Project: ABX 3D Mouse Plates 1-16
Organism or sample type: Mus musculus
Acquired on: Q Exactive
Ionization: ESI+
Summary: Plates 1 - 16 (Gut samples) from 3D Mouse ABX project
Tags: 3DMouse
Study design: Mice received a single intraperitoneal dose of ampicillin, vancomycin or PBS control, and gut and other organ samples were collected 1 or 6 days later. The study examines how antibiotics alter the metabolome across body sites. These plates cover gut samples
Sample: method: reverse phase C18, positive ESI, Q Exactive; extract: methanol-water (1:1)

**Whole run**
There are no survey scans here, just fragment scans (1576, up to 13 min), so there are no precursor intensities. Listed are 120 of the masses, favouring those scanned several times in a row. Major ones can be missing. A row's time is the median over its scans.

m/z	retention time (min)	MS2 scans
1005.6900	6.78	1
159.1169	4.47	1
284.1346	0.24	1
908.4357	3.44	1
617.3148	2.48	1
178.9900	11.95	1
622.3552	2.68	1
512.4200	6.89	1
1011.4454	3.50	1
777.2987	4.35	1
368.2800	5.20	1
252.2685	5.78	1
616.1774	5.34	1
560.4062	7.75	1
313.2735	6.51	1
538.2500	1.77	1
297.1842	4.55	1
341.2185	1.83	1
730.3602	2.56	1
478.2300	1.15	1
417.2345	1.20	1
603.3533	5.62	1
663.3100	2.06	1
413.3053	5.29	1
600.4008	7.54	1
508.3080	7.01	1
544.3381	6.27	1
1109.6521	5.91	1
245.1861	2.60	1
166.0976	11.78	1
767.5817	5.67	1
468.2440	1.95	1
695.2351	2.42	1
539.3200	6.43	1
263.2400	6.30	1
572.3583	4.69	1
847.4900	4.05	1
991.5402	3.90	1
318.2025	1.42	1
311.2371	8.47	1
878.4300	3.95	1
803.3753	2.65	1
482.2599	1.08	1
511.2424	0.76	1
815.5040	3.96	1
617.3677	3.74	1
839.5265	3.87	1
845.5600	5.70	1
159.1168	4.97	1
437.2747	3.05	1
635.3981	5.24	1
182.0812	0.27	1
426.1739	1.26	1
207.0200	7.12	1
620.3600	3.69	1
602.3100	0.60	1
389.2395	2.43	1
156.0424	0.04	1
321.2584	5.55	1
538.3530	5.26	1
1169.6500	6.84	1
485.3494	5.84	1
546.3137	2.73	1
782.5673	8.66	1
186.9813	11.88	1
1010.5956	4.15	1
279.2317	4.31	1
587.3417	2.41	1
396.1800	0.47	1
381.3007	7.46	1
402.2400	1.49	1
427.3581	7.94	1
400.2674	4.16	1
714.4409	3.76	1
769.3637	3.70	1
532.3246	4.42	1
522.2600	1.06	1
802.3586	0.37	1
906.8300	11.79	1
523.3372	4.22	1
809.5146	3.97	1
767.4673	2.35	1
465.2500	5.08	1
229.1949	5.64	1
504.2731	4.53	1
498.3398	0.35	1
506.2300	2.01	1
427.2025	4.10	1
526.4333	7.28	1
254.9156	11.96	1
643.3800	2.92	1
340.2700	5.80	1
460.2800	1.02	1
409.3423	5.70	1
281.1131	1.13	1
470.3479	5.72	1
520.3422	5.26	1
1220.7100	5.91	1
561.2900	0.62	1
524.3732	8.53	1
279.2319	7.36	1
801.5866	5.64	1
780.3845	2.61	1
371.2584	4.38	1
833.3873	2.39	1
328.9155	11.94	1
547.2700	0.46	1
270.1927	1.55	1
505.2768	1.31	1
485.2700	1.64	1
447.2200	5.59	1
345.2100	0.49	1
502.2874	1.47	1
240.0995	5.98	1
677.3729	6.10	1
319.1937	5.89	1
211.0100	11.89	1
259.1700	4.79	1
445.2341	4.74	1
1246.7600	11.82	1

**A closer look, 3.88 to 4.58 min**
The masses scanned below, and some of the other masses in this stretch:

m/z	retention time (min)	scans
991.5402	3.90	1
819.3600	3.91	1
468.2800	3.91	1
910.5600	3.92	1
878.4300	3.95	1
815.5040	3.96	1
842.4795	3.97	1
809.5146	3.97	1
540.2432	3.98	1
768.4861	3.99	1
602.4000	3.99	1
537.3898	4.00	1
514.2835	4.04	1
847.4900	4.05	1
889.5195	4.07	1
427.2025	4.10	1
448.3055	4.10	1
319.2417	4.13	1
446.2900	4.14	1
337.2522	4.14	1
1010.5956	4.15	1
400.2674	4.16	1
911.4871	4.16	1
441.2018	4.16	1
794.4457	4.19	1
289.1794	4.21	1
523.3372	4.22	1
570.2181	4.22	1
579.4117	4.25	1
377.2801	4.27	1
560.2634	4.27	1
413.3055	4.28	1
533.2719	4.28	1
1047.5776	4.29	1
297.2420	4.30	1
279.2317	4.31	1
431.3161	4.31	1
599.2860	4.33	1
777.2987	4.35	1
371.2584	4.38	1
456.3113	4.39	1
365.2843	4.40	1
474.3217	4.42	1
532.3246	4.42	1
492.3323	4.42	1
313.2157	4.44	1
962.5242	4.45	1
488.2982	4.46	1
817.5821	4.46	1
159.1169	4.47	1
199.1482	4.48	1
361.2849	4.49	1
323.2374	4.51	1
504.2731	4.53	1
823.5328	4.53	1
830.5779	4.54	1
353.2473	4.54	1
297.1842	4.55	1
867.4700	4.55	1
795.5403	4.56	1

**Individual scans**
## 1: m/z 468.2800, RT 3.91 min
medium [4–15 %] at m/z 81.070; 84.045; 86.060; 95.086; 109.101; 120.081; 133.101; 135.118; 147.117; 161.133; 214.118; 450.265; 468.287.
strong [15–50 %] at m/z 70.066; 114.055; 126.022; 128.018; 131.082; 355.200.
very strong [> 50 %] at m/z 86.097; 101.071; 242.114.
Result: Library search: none. Formula: undetermined. Low-mass fragments fit 161.133 C12H17+, 147.117 C11H15+, 135.118 C10H15+, 133.101 C10H13+, 131.082 C5H11N2O2+, 120.081 C8H10N+, 114.055 C5H8NO2+, 109.101 C8H13+, 101.071 C4H9N2O+, 95.086 C7H11+, 86.097 C5H12N+, 86.060 C4H8NO+, 84.045 C4H6NO+, 81.070 C6H9+, 70.066 C4H8N+.

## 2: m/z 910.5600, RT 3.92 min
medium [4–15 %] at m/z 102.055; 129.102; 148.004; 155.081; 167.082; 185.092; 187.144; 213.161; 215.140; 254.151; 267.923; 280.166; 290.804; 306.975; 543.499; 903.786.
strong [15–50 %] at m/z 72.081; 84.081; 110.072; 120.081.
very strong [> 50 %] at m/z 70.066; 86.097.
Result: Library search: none. Formula: undetermined. Low-mass fragments fit 167.082 C8H11N2O2+, 129.102 C6H13N2O+, 120.081 C8H10N+, 110.072 C5H8N3+, 102.055 C4H8NO2+, 86.097 C5H12N+, 84.081 C5H10N+, 72.081 C4H10N+, 70.066 C4H8N+.

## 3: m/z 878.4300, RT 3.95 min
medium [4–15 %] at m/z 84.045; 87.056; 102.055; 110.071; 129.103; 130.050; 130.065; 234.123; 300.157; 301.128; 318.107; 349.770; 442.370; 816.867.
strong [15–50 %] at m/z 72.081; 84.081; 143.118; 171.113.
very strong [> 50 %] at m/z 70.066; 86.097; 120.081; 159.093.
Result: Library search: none. Formula: undetermined. Low-mass fragments fit 171.113 C8H15N2O2+, 159.093 C10H11N2+, 130.065 C9H8N+, 130.050 C5H8NO3+, 129.103 C6H13N2O+, 120.081 C8H10N+, 110.071 C5H8N3+, 102.055 C4H8NO2+, 87.056 C3H7N2O+, 86.097 C5H12N+, 84.081 C5H10N+, 84.045 C4H6NO+, 72.081 C4H10N+, 70.066 C4H8N+.

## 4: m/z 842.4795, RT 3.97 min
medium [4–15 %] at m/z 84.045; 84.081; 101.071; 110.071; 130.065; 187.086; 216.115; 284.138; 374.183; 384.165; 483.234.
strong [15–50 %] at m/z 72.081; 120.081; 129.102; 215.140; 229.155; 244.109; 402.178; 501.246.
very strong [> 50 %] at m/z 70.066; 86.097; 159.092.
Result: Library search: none. Formula: undetermined. Low-mass fragments fit 159.092 C10H11N2+, 130.065 C9H8N+, 129.102 C6H13N2O+, 120.081 C8H10N+, 110.071 C5H8N3+, 101.071 C4H9N2O+, 86.097 C5H12N+, 84.081 C5H10N+, 84.045 C4H6NO+, 72.081 C4H10N+, 70.066 C4H8N+.

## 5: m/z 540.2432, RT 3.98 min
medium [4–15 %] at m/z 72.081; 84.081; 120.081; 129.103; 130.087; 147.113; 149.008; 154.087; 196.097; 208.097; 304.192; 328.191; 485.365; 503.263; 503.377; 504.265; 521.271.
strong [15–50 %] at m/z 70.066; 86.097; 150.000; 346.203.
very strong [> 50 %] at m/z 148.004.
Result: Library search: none. Formula: undetermined. Low-mass fragments fit 130.087 C6H12NO2+, 129.103 C6H13N2O+, 120.081 C8H10N+, 86.097 C5H12N+, 84.081 C5H10N+, 70.066 C4H8N+.

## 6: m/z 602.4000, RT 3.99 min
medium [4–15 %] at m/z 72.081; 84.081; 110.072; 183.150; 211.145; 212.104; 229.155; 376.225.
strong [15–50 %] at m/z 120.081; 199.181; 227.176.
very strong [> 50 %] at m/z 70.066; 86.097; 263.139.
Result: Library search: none. Formula: undetermined. Low-mass fragments fit 120.081 C8H10N+, 110.072 C5H8N3+, 86.097 C5H12N+, 72.081 C4H10N+, 70.066 C4H8N+.

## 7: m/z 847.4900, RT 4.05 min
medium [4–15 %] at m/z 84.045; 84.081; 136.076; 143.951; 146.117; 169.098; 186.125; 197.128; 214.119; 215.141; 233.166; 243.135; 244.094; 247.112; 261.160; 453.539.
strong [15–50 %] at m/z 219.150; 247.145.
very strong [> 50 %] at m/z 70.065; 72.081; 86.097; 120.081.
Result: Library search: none. Formula: undetermined. Low-mass fragments fit 169.098 C8H13N2O2+, 136.076 C8H10NO+, 120.081 C8H10N+, 86.097 C5H12N+, 84.081 C5H10N+, 84.045 C4H6NO+, 72.081 C4H10N+, 70.065 C4H8N+.

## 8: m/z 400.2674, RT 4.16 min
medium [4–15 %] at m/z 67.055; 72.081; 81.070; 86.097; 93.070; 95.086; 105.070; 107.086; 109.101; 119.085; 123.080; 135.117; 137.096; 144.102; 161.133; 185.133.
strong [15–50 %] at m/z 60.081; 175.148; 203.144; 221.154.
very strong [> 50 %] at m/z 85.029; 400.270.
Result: Tentatively the lipid CAR 14:2;O2 (C21H37NO6, [M+H]+). Estimated probability 0.55.
Peak assignments: 400.270 precursor; 221.154 C14H21O2+; 203.144 C14H19O+; 185.133 C14H17+; 175.148 C13H19+; 161.133 C12H17+; 144.102 C7H14NO2+; 137.096 C9H13O+; 135.117 C10H15+; 123.080 C8H11O+; 119.085 C9H11+; 109.101 C8H13+; 107.086 C8H11+; 105.070 C8H9+; 95.086 C7H11+; 93.070 C7H9+; 86.097 C5H12N+; 85.029 C4H5O2+; 81.070 C6H9+; 72.081 C4H10N+; 67.055 C5H7+; 60.081 C3H10N+

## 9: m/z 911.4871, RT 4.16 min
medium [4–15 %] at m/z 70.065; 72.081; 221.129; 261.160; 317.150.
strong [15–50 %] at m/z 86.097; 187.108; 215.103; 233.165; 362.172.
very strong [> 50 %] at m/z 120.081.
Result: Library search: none. Formula: undetermined. Low-mass fragments fit 120.081 C8H10N+, 86.097 C5H12N+, 72.081 C4H10N+, 70.065 C4H8N+.

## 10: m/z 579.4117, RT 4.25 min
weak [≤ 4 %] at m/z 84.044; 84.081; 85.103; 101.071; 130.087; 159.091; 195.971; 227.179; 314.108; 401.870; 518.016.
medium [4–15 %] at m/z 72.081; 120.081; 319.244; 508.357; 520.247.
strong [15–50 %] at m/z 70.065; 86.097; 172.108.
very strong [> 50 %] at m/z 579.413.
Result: Best ion formula, uncertain: C31H55N4O6+. Estimated probability 0.70.
Peak assignments: 579.413 precursor; 227.179 C17H23+; 172.108 C7H14N3O2+; 159.091 C10H11N2+; 130.087 C6H12NO2+; 120.081 C8H10N+; 101.071 C4H9N2O+; 86.097 C5H12N+; 84.081 C5H10N+; 84.044 C4H6NO+; 72.081 C4H10N+; 70.065 C4H8N+

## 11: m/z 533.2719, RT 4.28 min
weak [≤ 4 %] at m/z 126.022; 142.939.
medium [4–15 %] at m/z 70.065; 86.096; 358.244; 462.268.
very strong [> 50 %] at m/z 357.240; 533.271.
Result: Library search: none. Formula: undetermined. Losses from the precursor: C6H8O6 to 357.240. Low-mass fragments fit 86.096 C5H12N+, 70.065 C4H8N+.

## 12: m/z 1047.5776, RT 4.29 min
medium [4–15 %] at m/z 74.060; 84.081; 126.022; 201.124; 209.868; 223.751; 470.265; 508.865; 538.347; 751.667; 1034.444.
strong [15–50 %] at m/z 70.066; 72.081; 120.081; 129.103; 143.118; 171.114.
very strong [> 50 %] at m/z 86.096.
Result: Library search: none. Formula: undetermined. Low-mass fragments fit 143.118 C7H15N2O+, 129.103 C6H13N2O+, 120.081 C8H10N+, 86.096 C5H12N+, 84.081 C5H10N+, 74.060 C3H8NO+, 72.081 C4H10N+, 70.066 C4H8N+.

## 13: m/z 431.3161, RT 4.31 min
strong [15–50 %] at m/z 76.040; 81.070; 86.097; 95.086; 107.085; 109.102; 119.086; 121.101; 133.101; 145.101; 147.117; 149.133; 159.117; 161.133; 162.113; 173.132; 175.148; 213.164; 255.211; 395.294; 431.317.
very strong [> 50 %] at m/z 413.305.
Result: The ion is best explained as C27H43O4+.
Peak assignments: 431.317 precursor; 413.305 C27H41O3+ (H2O lost); 395.294 C27H39O2+ (2 H2O lost); 255.211 C19H27+; 213.164 C16H21+; 175.148 C13H19+; 173.132 C13H17+; 161.133 C12H17+; 159.117 C12H15+; 149.133 C11H17+; 147.117 C11H15+; 145.101 C11H13+; 133.101 C10H13+; 121.101 C9H13+; 119.086 C9H11+; 109.102 C8H13+; 107.085 C8H11+; 95.086 C7H11+; 81.070 C6H9+

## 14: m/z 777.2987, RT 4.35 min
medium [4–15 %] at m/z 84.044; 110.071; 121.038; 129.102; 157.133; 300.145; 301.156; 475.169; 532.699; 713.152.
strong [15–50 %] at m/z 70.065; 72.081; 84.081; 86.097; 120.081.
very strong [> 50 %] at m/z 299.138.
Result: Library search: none. Formula: undetermined. Low-mass fragments fit 129.102 C6H13N2O+, 120.081 C8H10N+, 110.071 C5H8N3+, 86.097 C5H12N+, 84.081 C5H10N+, 84.044 C4H6NO+, 72.081 C4H10N+, 70.065 C4H8N+.

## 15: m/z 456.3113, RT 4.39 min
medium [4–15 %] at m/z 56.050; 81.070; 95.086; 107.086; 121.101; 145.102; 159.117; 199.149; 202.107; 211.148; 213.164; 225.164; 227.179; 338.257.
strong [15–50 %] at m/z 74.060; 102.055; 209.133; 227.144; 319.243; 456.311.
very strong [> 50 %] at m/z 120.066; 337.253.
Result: Ion formula C28H42NO4+; adduct and structure open. Estimated probability 0.98. Likely class: Steroids and steroid derivatives.
Peak assignments: 456.311 precursor; 337.253 C24H33O+; 319.243 C24H31+; 227.179 C17H23+; 227.144 C16H19O+; 225.164 C17H21+; 213.164 C16H21+; 211.148 C16H19+; 209.133 C16H17+; 202.107 C9H16NO4+; 199.149 C15H19+; 159.117 C12H15+; 145.102 C11H13+; 121.101 C9H13+; 120.066 C4H10NO3+; 107.086 C8H11+; 102.055 C4H8NO2+; 95.086 C7H11+; 81.070 C6H9+; 74.060 C3H8NO+; 56.050 C3H6N+

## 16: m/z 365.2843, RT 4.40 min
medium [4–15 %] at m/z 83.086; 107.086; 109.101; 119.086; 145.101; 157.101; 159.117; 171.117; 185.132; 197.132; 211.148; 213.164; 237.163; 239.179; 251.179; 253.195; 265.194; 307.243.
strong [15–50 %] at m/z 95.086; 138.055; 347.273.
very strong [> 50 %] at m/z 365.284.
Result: Ion formula C26H37O+; adduct and structure open. Estimated probability 0.95.
Peak assignments: 365.284 precursor; 347.273 C26H35+ (H2O lost); 307.243 C23H31+ (C3H6O lost); 253.195 C19H25+; 251.179 C19H23+; 239.179 C18H23+; 237.163 C18H21+; 213.164 C16H21+; 211.148 C16H19+; 197.132 C15H17+; 185.132 C14H17+; 171.117 C13H15+; 159.117 C12H15+; 157.101 C12H13+; 145.101 C11H13+; 119.086 C9H11+; 109.101 C8H13+; 107.086 C8H11+; 95.086 C7H11+; 83.086 C6H11+
Chance of each structure: Inecalcitol, CC(CC#CC(C)(C)O)C1CCC2C(=CC=C3CC(O)CC(O)C3)CCCC21C as [M+H-2H2O]+, p=0.09; C=C(C)C1CCC23CC=CC4C(C5(O)CCCC5)CCC42C=CC(C)=C3C1 as [M+H]+, p=0.07; CC(=O)CCCC(C)C1CCC2C3=CC=C4CC(O)CC(O)C4(C)C3CCC21C as [M+H-2H2O]+, p=0.05; not listed, p=0.79

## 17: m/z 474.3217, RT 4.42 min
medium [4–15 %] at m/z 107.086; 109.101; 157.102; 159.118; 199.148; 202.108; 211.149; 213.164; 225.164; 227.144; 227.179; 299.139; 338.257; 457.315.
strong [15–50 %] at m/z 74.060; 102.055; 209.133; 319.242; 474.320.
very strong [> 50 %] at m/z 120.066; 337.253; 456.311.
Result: Ion formula C28H44NO5+; adduct and structure open. Estimated probability 1.00. Likely class: Steroids and steroid derivatives.
Peak assignments: 474.320 precursor; 456.311 C28H42NO4+ (H2O lost); 337.253 C24H33O+; 227.179 C17H23+; 227.144 C16H19O+; 225.164 C17H21+; 213.164 C16H21+; 211.149 C16H19+; 209.133 C16H17+; 202.108 C9H16NO4+; 199.148 C15H19+; 159.118 C12H15+; 157.102 C12H13+; 120.066 C4H10NO3+; 109.101 C8H13+; 107.086 C8H11+; 102.055 C4H8NO2+; 74.060 C3H8NO+

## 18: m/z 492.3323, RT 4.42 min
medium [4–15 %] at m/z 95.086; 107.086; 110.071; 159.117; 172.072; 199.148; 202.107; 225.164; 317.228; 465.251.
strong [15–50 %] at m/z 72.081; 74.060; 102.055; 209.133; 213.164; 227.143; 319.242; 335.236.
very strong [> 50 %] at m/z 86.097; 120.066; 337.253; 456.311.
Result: Ion formula C28H46NO6+; adduct and structure open. Estimated probability 1.00. Likely class: Steroids and steroid derivatives.
Peak assignments: 456.311 C28H42NO4+ (2 H2O lost); 227.143 C16H19O+; 225.164 C17H21+; 213.164 C16H21+; 209.133 C16H17+; 202.107 C9H16NO4+; 199.148 C15H19+; 159.117 C12H15+; 120.066 C4H10NO3+; 107.086 C8H11+; 102.055 C4H8NO2+; 95.086 C7H11+; 86.097 C5H12N+; 74.060 C3H8NO+; 72.081 C4H10N+

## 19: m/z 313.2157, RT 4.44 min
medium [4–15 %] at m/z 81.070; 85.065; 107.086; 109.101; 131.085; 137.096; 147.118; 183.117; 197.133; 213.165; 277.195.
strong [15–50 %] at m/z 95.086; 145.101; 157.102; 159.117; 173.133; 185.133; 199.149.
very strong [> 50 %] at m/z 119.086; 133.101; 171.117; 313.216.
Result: Best ion formula, uncertain: C21H29O2+. Estimated probability 0.81.
Peak assignments: 313.216 precursor; 277.195 C21H25+ (2 H2O lost); 213.165 C16H21+; 199.149 C15H19+; 197.133 C15H17+; 185.133 C14H17+; 183.117 C14H15+; 173.133 C13H17+; 171.117 C13H15+; 159.117 C12H15+; 157.102 C12H13+; 147.118 C11H15+; 145.101 C11H13+; 137.096 C9H13O+; 133.101 C10H13+; 131.085 C10H11+; 119.086 C9H11+; 109.101 C8H13+; 107.086 C8H11+; 95.086 C7H11+; 85.065 C5H9O+; 81.070 C6H9+

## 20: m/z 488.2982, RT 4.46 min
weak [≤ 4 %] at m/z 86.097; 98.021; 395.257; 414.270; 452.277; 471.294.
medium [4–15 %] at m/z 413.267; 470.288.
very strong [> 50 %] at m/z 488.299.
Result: [M+Na]+ of glycocholic acid (C26H43NO6); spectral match. CC(CCC(=O)NCC(=O)O)C1CCC2C3C(O)CC4CC(O)CCC4(C)C3CC(O)C12C.
Peak assignments: 488.299 precursor; 470.288 C26H41NNaO5+ (H2O lost); 413.267 C24H38NaO4+ (C2H5NO2 lost); 395.257 C24H36NaO3+ (C2H7NO3 lost); 98.021 C2H5NNaO2+

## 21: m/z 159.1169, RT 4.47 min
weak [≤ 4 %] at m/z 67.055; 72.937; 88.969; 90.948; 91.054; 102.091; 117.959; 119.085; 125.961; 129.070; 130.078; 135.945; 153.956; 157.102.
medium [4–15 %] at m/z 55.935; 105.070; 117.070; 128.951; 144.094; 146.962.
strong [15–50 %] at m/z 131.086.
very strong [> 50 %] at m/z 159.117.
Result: Ion formula C12H15+; adduct and structure open. Estimated probability 1.00.
Peak assignments: 159.117 precursor; 144.094 C11H12+•; 131.086 C10H11+ (C2H4 lost); 129.070 C10H9+ (C2H6 lost); 119.085 C9H11+ (C3H4 lost); 117.070 C9H9+ (C3H6 lost); 105.070 C8H9+ (C4H6 lost); 91.054 C7H7+ (C5H8 lost); 67.055 C5H7+ (C7H8 lost)
Chance of each structure for C12H16O [M+H-H2O]+: 4,6-dimethyl-1,2,3,4-tetrahydronaphthalen-1-ol, Cc1ccc2c(c1)C(C)CCC2O, p=0.09; 1,6-dimethyl-3,4-dihydro-2H-naphthalen-1-ol, Cc1ccc2c(c1)CCCC2(C)O, p=0.09; 4,5-dimethyl-1,2,3,4-tetrahydronaphthalen-1-ol, Cc1cccc2c1C(C)CCC2O, p=0.05; 2,2,5-trimethyl-1,3-dihydroinden-1-ol, Cc1ccc2c(c1)CC(C)(C)C2O, p=0.03; not listed, p=0.74

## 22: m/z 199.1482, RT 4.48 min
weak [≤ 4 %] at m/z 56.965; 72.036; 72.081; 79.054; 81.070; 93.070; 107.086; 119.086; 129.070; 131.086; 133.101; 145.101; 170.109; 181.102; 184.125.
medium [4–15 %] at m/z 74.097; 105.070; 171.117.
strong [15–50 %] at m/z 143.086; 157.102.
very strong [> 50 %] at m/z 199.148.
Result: Ion formula C15H19+; adduct and structure open. Estimated probability 1.00.
Peak assignments: 199.148 precursor; 171.117 C13H15+ (C2H4 lost); 157.102 C12H13+ (C3H6 lost); 145.101 C11H13+ (C4H6 lost); 143.086 C11H11+ (C4H8 lost); 133.101 C10H13+ (C5H6 lost); 131.086 C10H11+ (C5H8 lost); 129.070 C10H9+ (C5H10 lost); 119.086 C9H11+ (C6H8 lost); 107.086 C8H11+ (C7H8 lost); 105.070 C8H9+ (C7H10 lost); 93.070 C7H9+; 81.070 C6H9+; 79.054 C6H7+

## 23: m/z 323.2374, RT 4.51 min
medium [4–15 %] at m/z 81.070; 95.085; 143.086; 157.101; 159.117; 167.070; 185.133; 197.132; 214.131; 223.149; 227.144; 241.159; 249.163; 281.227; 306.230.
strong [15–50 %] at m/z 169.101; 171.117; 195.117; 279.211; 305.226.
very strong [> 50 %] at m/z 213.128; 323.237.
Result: Best ion formula, uncertain: C23H31O+. Estimated probability 0.69.
Peak assignments: 323.237 precursor; 305.226 C23H29+ (H2O lost); 281.227 C21H29+ (C2H2O lost); 279.211 C21H27+ (C2H4O lost); 241.159 C17H21O+ (C6H10 lost); 227.144 C16H19O+ (C7H12 lost); 223.149 C17H19+; 213.128 C15H17O+; 197.132 C15H17+; 195.117 C15H15+; 185.133 C14H17+; 171.117 C13H15+; 169.101 C13H13+; 159.117 C12H15+; 157.101 C12H13+; 143.086 C11H11+; 95.085 C7H11+; 81.070 C6H9+

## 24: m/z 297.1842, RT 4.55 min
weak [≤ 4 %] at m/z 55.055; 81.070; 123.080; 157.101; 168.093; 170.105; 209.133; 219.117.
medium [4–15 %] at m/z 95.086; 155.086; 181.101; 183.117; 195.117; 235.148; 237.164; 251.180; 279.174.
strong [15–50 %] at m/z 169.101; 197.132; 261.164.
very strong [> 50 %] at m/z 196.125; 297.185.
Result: Ion formula C20H25O2+; adduct and structure open. Estimated probability 0.98.
Peak assignments: 297.185 precursor; 279.174 C20H23O+ (H2O lost); 261.164 C20H21+ (2 H2O lost); 251.180 C19H23+ (CH2O2 lost); 237.164 C18H21+ (C2H4O2 lost); 235.148 C18H19+ (C2H6O2 lost); 219.117 C17H15+; 209.133 C16H17+ (C4H8O2 lost); 197.132 C15H17+; 196.125 C15H16+•; 195.117 C15H15+; 183.117 C14H15+; 181.101 C14H13+; 169.101 C13H13+; 157.101 C12H13+; 155.086 C12H11+; 123.080 C8H11O+; 95.086 C7H11+; 81.070 C6H9+; 55.055 C4H7+

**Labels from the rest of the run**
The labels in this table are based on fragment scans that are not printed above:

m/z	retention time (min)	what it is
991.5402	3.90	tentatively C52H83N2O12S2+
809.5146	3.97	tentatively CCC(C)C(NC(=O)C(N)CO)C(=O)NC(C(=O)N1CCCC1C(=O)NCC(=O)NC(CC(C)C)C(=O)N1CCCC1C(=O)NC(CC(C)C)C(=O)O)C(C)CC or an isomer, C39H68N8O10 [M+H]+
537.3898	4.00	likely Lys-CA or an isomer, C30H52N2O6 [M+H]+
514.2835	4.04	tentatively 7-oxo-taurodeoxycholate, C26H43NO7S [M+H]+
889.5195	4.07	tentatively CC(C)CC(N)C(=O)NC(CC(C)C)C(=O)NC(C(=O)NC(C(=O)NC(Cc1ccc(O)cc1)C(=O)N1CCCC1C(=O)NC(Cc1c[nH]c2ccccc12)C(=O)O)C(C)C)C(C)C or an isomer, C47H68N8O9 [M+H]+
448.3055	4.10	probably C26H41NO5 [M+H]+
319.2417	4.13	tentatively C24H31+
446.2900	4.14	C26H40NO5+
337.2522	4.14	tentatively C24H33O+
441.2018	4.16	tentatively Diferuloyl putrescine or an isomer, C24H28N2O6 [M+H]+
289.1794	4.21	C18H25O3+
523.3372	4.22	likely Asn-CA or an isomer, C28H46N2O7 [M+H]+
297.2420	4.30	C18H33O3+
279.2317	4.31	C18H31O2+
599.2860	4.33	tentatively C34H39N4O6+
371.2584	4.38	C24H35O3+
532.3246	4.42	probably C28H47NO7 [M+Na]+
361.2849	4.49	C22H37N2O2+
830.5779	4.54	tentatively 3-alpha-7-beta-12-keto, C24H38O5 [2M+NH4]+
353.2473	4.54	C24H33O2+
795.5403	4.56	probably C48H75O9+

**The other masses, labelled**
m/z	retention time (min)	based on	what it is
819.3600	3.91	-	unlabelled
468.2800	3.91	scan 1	unlabelled
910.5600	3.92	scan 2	unlabelled
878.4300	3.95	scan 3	unlabelled
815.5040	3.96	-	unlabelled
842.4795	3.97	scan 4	unlabelled
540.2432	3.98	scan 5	unlabelled
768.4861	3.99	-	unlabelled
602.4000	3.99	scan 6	unlabelled
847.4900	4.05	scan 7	unlabelled
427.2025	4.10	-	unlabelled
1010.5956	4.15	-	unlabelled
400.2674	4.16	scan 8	tentatively CAR 14:2;O2, C21H37NO6 [M+H]+
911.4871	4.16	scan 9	unlabelled
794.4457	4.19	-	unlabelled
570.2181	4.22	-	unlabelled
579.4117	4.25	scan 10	tentatively C31H55N4O6+
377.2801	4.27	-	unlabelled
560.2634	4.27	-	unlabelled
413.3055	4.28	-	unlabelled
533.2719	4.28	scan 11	unlabelled
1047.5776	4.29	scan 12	unlabelled
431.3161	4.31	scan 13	C27H43O4+
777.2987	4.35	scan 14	unlabelled
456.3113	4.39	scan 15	C28H42NO4+
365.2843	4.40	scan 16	C26H37O+
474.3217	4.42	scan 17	C28H44NO5+
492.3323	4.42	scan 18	C28H46NO6+
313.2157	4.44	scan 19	tentatively C21H29O2+
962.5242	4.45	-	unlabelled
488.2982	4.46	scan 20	putatively glycocholic acid, C26H43NO6 [M+Na]+
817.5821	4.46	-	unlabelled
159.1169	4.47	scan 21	C12H15+
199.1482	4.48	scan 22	C15H19+
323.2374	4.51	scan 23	tentatively C23H31O+
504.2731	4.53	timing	probably [M+K]+ of the molecule that gives 488.2982 (putatively glycocholic acid)
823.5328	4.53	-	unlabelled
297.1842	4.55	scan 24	C20H25O2+
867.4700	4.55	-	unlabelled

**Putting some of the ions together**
- At 4.46 min, 2 masses probably come from one molecule, putatively glycocholic acid (C26H43NO6): 488.2982 [M+Na]+ and 504.2731 [M+K]+.